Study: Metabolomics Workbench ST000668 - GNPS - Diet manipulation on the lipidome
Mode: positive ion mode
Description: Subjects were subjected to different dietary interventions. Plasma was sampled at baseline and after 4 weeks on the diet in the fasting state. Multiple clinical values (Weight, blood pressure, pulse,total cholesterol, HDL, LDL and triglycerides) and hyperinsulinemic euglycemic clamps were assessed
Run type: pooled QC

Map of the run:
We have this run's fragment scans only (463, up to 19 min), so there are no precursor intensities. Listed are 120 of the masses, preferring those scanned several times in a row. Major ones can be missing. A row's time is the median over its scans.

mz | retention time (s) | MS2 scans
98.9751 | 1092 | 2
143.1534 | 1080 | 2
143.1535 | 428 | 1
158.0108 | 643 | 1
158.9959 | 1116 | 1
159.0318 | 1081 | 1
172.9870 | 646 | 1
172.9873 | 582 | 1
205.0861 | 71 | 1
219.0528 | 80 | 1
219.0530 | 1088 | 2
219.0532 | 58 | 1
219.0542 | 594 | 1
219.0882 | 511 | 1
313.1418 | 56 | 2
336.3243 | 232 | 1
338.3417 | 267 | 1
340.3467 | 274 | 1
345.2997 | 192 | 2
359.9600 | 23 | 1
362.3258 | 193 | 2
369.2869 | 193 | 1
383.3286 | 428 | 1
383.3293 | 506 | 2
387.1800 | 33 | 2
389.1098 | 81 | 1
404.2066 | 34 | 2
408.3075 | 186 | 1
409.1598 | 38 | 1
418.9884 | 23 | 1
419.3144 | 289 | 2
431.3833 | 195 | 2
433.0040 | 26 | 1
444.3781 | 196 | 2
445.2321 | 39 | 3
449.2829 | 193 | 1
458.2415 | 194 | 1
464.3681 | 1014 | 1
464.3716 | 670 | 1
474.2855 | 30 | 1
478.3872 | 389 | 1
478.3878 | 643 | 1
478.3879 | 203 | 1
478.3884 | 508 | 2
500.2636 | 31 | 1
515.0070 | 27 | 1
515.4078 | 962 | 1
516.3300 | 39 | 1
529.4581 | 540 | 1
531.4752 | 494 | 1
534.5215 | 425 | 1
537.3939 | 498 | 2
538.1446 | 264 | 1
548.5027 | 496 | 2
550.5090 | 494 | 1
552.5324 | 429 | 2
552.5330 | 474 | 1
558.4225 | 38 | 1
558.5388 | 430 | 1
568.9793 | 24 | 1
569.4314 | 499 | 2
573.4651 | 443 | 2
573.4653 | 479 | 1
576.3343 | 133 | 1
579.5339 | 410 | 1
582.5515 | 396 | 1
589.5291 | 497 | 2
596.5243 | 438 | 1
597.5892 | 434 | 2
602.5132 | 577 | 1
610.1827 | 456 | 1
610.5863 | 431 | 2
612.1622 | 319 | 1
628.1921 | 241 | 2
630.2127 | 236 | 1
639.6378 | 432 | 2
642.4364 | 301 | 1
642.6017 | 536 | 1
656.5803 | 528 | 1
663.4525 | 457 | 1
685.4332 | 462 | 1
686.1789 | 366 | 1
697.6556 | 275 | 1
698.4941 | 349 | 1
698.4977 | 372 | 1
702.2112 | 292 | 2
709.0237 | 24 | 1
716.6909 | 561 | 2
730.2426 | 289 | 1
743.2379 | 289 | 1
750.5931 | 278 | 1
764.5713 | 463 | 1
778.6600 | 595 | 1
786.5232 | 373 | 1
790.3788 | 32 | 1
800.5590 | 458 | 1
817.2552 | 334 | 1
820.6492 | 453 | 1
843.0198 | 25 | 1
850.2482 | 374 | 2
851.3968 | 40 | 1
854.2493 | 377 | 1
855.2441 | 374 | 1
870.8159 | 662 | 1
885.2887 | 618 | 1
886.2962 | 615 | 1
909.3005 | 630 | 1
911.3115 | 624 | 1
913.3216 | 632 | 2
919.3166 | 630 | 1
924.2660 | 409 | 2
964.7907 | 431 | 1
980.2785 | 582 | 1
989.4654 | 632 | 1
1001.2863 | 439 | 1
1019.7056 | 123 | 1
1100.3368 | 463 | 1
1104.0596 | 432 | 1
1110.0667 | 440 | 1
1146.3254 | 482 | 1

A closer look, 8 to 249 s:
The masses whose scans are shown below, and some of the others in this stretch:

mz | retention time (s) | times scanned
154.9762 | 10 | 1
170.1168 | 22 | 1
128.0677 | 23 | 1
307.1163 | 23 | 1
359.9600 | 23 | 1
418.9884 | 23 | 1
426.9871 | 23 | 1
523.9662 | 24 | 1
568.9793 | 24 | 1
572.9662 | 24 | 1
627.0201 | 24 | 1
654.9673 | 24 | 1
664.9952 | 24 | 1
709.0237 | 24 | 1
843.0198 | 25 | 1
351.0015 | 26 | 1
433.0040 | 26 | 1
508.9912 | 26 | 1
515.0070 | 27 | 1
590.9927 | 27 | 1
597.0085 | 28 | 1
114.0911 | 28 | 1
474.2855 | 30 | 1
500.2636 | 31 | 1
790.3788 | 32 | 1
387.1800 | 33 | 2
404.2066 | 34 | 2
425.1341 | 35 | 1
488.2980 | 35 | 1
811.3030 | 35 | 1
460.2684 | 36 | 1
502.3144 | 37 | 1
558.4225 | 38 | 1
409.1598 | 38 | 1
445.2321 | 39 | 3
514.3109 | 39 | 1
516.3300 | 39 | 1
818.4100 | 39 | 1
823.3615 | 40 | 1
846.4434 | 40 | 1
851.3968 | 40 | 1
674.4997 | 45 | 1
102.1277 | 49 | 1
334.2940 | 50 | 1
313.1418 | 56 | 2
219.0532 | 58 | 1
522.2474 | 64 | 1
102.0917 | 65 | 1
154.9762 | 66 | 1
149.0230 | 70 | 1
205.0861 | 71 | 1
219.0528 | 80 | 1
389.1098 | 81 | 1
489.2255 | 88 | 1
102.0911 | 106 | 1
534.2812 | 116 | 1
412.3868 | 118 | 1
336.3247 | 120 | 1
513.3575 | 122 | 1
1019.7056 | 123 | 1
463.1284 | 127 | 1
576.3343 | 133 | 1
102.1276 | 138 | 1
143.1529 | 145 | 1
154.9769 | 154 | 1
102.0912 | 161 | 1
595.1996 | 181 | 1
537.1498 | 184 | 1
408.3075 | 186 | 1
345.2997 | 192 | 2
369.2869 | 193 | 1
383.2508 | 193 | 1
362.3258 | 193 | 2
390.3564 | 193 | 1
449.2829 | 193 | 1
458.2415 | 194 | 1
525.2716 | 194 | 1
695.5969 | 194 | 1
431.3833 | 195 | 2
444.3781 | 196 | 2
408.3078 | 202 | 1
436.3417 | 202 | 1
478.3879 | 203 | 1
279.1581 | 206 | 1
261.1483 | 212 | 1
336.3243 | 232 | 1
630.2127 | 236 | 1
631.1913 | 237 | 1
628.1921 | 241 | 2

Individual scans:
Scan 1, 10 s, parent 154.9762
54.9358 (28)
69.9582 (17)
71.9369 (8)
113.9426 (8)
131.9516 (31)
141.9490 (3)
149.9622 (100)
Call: Likely inorganic or metal-containing ion. Confidence 0.80.

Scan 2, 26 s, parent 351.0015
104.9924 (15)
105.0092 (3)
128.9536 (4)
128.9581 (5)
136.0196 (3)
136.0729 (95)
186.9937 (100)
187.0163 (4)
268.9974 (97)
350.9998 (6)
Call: Likely salt cluster ion: C8H12O8Na5+. Confidence 0.88.

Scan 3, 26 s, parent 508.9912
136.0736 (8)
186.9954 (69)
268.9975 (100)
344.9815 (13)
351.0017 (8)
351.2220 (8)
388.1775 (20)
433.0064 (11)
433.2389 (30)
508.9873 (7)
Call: Likely inorganic or metal-containing ion. A better scan would help confirm this. Confidence 0.78.

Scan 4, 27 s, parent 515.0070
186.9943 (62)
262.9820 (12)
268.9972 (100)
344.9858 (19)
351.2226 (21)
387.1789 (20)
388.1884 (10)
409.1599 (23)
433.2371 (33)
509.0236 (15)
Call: Likely inorganic or metal-containing ion. A better scan would help confirm this. Confidence 0.78.

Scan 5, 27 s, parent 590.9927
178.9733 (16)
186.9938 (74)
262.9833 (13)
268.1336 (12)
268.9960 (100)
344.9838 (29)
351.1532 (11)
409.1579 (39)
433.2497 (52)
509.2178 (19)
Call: Likely inorganic or metal-containing ion. A better scan would help confirm this. Confidence 0.78.

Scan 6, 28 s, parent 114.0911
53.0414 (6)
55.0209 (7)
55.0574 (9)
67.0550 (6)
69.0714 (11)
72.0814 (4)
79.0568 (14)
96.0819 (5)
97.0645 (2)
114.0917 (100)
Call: Ion formula probably C6H12NO+. The call may need more than this one scan.

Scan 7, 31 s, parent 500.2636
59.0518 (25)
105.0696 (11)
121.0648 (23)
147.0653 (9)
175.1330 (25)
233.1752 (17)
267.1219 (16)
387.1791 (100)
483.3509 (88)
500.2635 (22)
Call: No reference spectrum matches. Formula: undetermined. Low-mass fragments fit 147.0653 C6H11O4+, 121.0648 C8H9O+, 105.0696 C8H9+.

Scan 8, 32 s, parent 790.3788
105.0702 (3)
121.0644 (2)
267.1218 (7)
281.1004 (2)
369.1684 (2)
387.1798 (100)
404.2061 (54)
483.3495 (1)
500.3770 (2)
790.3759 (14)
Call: Ion formula probably C44H56NO12+. This ion alone may not settle the call. Confidence 0.73.
Peak assignments: 267.1218: C14H19O5+; 387.1798: C22H27O6+; 404.2061: C22H30NO6+; 790.3759: C44H56NO12+ precursor

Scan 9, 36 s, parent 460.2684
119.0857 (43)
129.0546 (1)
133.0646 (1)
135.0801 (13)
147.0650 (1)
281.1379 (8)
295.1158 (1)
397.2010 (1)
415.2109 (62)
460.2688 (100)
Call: Ion formula probably C26H38NO6+. Confidence 0.59.
Peak assignments: 119.0857: C9H11+; 135.0801: C9H11O+; 281.1379: C15H21O5+ (loss of C11H17NO); 415.2109: C24H31O6+ (loss of C2H7N); 460.2688: C26H38NO6+ precursor

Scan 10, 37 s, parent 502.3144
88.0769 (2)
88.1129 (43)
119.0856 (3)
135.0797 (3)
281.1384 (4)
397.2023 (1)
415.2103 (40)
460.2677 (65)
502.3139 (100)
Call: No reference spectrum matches. Formula: undetermined. Neutral losses: C3H6 to 460.2677. Low-mass fragments fit 119.0856 C9H11+.

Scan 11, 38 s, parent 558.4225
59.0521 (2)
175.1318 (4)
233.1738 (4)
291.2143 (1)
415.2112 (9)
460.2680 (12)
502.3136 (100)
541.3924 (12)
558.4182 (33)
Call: Ion formula probably C27H60NO10+. Some main peaks are unassigned, so the spectrum may be mixed.

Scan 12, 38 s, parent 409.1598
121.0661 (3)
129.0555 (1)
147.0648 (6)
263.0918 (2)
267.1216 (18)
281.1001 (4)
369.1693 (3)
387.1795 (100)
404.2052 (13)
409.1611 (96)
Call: Ion formula probably C22H26NaO6+. This ion alone may not settle the call.

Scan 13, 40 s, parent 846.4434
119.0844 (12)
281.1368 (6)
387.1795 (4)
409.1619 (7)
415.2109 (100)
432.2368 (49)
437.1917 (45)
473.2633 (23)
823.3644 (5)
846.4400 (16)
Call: Ion formula probably C48H64NO12+. This ion alone may not settle the call. Confidence 0.56.
Peak assignments: 119.0844: C9H11+; 415.2109: C24H31O6+; 432.2368: C24H34NO6+; 846.4400: C48H64NO12+ precursor

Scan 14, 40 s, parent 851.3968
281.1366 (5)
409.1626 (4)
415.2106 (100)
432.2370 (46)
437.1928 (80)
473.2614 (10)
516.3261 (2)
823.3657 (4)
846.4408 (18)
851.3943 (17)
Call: Ion formula probably C48H60NaO12+. A better scan would help confirm this. Confidence 0.77.
Peak assignments: 281.1366: C13H22NaO5+; 415.2106: C24H31O6+; 437.1928: C24H30NaO6+; 823.3657: C46H56NaO12+ (loss of C2H4); 851.3943: C48H60NaO12+ precursor

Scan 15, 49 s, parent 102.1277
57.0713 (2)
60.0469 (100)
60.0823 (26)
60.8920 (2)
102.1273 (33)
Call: Ion formula probably C6H16N+. Some main peaks are unassigned, so the spectrum may be mixed.

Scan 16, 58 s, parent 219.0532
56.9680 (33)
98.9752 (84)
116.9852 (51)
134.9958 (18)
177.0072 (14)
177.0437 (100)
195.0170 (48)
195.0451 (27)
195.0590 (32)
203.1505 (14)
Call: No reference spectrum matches. Formula: undetermined. Neutral losses: C2H2O to 177.0437, C3H6 to 177.0072.

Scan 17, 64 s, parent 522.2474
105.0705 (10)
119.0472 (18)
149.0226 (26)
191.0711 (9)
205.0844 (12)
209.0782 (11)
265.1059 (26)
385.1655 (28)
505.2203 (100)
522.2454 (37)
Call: Ion formula probably C30H36NO7+. Confidence 0.55.
Peak assignments: 105.0705: C8H9+; 149.0226: C8H5O3+; 265.1059: C14H17O5+; 385.1655: C22H25O6+ (loss of C8H11NO); 505.2203: C30H33O7+ (loss of NH3); 522.2454: C30H36NO7+ precursor

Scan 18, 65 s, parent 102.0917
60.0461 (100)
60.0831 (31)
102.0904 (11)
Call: Ion formula probably C5H12NO+. Some main peaks are unassigned, so the spectrum may be mixed.

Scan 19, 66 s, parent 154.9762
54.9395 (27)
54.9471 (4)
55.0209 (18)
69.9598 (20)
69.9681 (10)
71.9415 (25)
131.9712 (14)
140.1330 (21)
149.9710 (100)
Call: Likely inorganic or metal-containing ion. Confidence 0.80.

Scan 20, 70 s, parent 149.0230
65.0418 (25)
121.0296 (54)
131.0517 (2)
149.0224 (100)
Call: Composition C8H5O3+; not identified further. Possibly formed in the source.

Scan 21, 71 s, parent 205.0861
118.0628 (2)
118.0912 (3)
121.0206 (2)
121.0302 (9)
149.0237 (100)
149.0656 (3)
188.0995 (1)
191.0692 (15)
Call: Likely Monobutyl phthalate, CCCCOC(=O)c1ccccc1C(=O)O (C12H14O4, [M+H-H2O]+). Confidence 0.80. Likely class: Benzene and substituted derivatives.
Peak assignments: 149.0237: C8H5O3+ (piece *C(=O)c1ccccc1C(=O)O); 191.0692: C11H11O3+ (loss of CH2)
Ranked candidates for C12H14O4 [M+H-H2O]+: Monobutyl phthalate, CCCCOC(=O)c1ccccc1C(=O)O (80%); not listed (20%)

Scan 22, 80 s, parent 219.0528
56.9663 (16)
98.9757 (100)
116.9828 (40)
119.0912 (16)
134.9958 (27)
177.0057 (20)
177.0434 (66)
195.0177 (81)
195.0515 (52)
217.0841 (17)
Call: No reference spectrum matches. Formula: undetermined. Neutral losses: C2H2O to 177.0434, C3H6 to 177.0057.

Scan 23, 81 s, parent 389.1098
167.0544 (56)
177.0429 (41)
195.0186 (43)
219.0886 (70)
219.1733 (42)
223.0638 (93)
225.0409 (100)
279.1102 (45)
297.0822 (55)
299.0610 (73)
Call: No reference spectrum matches. Formula: undetermined.

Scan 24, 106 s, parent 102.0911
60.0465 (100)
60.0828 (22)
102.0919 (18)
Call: Ion formula probably C5H12NO+. Some main peaks are unassigned, so the spectrum may be mixed.

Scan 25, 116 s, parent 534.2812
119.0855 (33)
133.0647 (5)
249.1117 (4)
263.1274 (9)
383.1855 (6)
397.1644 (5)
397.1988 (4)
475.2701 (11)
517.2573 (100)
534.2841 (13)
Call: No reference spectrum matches. Candidate ion formulas, none certain: C30H41NNaO6+, score 0.12; C24H44N3O8S+, score 0.11. Low-mass fragments fit 119.0855 C9H11+.

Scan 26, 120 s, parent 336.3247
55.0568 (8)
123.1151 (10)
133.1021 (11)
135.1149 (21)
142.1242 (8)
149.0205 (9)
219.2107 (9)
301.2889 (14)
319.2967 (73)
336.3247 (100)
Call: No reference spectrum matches. Formula: undetermined. Neutral losses: H2O + NH3 to 301.2889.

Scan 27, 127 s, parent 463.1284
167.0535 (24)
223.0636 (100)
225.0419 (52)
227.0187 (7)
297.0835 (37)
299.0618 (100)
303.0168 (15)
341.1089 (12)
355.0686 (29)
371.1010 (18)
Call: Likely siloxane background ion. Confidence 0.92.

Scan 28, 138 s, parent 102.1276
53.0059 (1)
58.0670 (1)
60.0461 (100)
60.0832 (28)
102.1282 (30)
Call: Ion formula probably C6H16N+. Some main peaks are unassigned, so the spectrum may be mixed.

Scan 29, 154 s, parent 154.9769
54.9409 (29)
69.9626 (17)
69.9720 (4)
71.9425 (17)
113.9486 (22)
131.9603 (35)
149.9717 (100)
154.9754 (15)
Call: Likely inorganic or metal-containing ion. Confidence 0.80.

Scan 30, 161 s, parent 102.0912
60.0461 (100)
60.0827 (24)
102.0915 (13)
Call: Ion formula probably C5H12NO+. Some main peaks are unassigned, so the spectrum may be mixed.

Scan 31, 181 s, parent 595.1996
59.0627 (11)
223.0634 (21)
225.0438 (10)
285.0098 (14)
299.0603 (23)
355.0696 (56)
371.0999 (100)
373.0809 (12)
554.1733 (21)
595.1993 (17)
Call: Likely siloxane background ion. Confidence 0.95.

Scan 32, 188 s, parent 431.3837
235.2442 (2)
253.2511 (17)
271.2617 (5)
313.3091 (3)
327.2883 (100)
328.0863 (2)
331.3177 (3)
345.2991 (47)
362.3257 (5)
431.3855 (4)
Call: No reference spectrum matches. Candidate ion formulas, none certain: C24H51N2O4+, score 0.71. If C24H51N2O4+: assigned product ions: 362.3257 C20H44NO4+, 345.2991 C20H41O4+, 327.2883 C20H39O3+.

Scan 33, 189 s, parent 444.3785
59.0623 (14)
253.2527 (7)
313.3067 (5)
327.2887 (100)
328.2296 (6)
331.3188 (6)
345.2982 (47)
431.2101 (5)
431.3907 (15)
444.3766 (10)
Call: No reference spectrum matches. Candidate ion formulas, none certain: C24H50N3O4+, score 0.27.

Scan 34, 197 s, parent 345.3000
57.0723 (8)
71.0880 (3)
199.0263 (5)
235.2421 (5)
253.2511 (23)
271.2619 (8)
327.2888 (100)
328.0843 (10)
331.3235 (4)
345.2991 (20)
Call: Tentatively the lipid MG 17:0 (C20H40O4, [M+H]+). Confidence 0.62.
Peak assignments: 235.2421: C17H31+; 271.2619: C17H35O2+ (loss of C3H6O2); 327.2888: C20H39O3+ (loss of H2O); 345.2991: C20H41O4+ precursor

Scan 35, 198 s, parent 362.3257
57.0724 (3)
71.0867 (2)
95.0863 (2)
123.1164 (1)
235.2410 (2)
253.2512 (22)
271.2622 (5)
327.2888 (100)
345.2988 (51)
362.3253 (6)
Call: Elutes with scan 34, and together they fit one molecule, C20H40O4, as [M+H]+ there and [M+NH4]+ here. Likely the lipid MG 17:0 (C20H40O4, [M+NH4]+). Confidence 0.83.
Peak assignments: 271.2622: C17H35O2+ (loss of C3H9NO2); 327.2888: C20H39O3+ (loss of H2O + NH3); 345.2988: C20H41O4+ (loss of NH3); 362.3253: C20H44NO4+ precursor

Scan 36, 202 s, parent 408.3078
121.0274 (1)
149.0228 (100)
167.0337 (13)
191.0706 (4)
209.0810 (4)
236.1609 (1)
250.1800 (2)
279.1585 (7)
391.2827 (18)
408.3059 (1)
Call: C24H42NO4+; most likely C24H38O4 as [M+NH4]+. No structure assigned. Confidence 0.86. Likely class: Benzene and substituted derivatives.
Peak assignments: 149.0228: C8H5O3+; 167.0337: C8H7O4+; 191.0706: C11H11O3+; 279.1585: C16H23O4+ (loss of C8H19N); 391.2827: C24H39O4+ (loss of NH3); 408.3059: C24H42NO4+ precursor

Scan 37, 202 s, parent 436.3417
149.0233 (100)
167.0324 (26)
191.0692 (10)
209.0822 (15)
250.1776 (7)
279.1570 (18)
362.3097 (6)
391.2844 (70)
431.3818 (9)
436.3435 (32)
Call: Ion formula probably C26H46NO4+. Confidence 0.66. Likely class: Benzene and substituted derivatives.
Peak assignments: 149.0233: C8H5O3+; 191.0692: C11H11O3+; 391.2844: C24H39O4+ (loss of C2H7N); 436.3435: C26H46NO4+ precursor

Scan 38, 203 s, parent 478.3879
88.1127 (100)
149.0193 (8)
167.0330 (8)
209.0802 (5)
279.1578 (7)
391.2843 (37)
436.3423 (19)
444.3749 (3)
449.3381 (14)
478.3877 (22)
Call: Ion formula probably C29H52NO4+. Confidence 0.83.
Peak assignments: 88.1127: C5H14N+; 167.0330: C8H7O4+; 209.0802: C11H13O4+; 279.1578: C16H23O4+ (loss of C13H29N); 391.2843: C24H39O4+ (loss of C5H13N); 436.3423: C26H46NO4+ (loss of C3H6); 478.3877: C29H52NO4+ precursor

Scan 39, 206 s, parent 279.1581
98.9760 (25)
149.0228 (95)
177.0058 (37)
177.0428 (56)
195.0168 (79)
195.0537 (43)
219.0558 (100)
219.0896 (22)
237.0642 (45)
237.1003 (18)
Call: Composition C16H23O4+; not identified further. Some main peaks are unassigned, so the spectrum may be mixed.

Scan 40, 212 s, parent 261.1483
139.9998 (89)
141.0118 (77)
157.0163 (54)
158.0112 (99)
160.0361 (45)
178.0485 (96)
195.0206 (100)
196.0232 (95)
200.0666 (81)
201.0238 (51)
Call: Composition C16H21O3+; not identified further. This ion alone may not settle the call. Some main peaks are unassigned, so the spectrum may be mixed.

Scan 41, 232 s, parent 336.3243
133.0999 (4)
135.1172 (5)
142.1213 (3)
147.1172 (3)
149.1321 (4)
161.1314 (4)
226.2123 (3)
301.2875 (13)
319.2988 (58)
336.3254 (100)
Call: Ion formula probably C22H42NO+. A better scan would help confirm this. Confidence 0.87.
Peak assignments: 135.1172: C10H15+; 147.1172: C11H15+; 149.1321: C11H17+ (loss of C11H25NO); 161.1314: C12H17+; 301.2875: C22H37+ (loss of H2O + NH3); 319.2988: C22H39O+ (loss of NH3); 336.3254: C22H42NO+ precursor

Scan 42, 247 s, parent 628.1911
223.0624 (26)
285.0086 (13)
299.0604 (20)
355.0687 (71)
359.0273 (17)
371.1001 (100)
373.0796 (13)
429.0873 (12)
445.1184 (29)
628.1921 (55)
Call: Likely siloxane background ion. Confidence 0.95.

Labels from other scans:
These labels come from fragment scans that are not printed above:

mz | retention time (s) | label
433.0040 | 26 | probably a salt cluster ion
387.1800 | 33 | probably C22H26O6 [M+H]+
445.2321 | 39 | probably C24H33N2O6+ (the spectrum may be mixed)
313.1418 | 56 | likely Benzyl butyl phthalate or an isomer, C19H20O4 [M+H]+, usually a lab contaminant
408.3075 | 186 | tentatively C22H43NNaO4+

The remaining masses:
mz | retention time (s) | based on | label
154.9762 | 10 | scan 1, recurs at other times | probably an inorganic or metal-containing ion (perhaps background, or a peak's tail)
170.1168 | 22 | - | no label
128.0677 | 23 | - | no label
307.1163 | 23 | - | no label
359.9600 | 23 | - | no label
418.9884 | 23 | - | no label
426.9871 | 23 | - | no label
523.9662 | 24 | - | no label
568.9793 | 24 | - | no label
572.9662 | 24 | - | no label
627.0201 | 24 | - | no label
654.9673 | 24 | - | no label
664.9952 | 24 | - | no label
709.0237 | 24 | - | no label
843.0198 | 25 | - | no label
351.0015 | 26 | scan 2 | probably a salt cluster ion
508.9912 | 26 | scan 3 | probably an inorganic or metal-containing ion
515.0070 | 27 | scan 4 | probably an inorganic or metal-containing ion
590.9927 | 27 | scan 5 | probably an inorganic or metal-containing ion
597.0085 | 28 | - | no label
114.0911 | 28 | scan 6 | tentatively C6H12NO+
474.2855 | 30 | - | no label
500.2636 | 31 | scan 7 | no label
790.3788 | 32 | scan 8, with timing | probably [2M+NH4]+ of the molecule that gives 387.1800 (C22H26O6)
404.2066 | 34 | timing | probably [M+NH4]+ of the molecule that gives 387.1800 (C22H26O6)
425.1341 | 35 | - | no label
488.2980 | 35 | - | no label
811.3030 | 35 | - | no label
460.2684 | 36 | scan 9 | tentatively C26H38NO6+
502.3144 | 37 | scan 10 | no label
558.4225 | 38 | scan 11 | tentatively C27H60NO10+ (the spectrum may be mixed)
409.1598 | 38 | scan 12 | tentatively C22H26NaO6+
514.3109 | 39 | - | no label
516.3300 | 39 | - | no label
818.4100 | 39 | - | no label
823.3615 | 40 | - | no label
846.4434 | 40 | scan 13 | tentatively C48H64NO12+
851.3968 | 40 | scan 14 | tentatively C48H60NaO12+
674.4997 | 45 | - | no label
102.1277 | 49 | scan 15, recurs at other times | tentatively C6H16N+ (the spectrum may be mixed) (perhaps background, or a peak's tail)
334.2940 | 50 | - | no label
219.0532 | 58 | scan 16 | no label
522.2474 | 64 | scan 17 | tentatively C30H36NO7+
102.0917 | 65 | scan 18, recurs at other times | tentatively C5H12NO+ (the spectrum may be mixed) (perhaps background, or a peak's tail)
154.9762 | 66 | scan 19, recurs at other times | probably an inorganic or metal-containing ion (perhaps background, or a peak's tail)
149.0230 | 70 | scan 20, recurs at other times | probably C8H5O3+ (perhaps background, or a peak's tail)
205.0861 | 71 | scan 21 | likely Monobutyl phthalate, C12H14O4 [M+H-H2O]+, usually a lab contaminant
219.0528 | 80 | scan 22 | no label
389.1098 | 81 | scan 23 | no label
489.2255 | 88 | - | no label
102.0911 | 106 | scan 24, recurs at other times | tentatively C5H12NO+ (the spectrum may be mixed) (perhaps background, or a peak's tail)
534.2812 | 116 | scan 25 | no label
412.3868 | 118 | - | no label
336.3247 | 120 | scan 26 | no label
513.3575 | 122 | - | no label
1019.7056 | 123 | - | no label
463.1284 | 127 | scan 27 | probably a siloxane background ion
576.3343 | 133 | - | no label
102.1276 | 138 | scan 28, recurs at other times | tentatively C6H16N+ (the spectrum may be mixed) (perhaps background, or a peak's tail)
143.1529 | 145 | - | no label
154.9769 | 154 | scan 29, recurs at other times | probably an inorganic or metal-containing ion (perhaps background, or a peak's tail)
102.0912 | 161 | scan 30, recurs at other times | tentatively C5H12NO+ (the spectrum may be mixed) (perhaps background, or a peak's tail)
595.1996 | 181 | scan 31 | probably a siloxane background ion
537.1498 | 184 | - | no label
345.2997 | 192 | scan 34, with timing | probably [M+H]+ of the molecule that gives 362.3258 (likely MG 17:0)
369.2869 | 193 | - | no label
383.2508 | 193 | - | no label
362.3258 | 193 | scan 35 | likely MG 17:0, C20H40O4 [M+NH4]+
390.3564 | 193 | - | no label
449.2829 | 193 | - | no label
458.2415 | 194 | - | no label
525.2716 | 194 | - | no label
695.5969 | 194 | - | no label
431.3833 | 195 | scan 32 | no label
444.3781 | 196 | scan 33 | no label
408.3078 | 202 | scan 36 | probably C24H38O4 [M+NH4]+
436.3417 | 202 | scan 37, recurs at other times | tentatively C26H46NO4+ (perhaps background, or a peak's tail)
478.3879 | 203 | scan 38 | tentatively C29H52NO4+
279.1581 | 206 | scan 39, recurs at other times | probably C16H23O4+ (the spectrum may be mixed) (perhaps background, or a peak's tail)
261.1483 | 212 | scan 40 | probably C16H21O3+ (the spectrum may be mixed)
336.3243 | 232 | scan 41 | tentatively C22H42NO+
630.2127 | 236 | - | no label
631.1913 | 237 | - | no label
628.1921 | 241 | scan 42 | probably a siloxane background ion

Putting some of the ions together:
- At 33 s, 3 masses probably come from one molecule, C22H26O6: 387.1800 [M+H]+, 404.2066 [M+NH4]+ and 790.3788 [2M+NH4]+.
- At 193 s, 2 masses probably come from one molecule, likely MG 17:0 (C20H40O4): 362.3258 [M+NH4]+ and 345.2997 [M+H]+.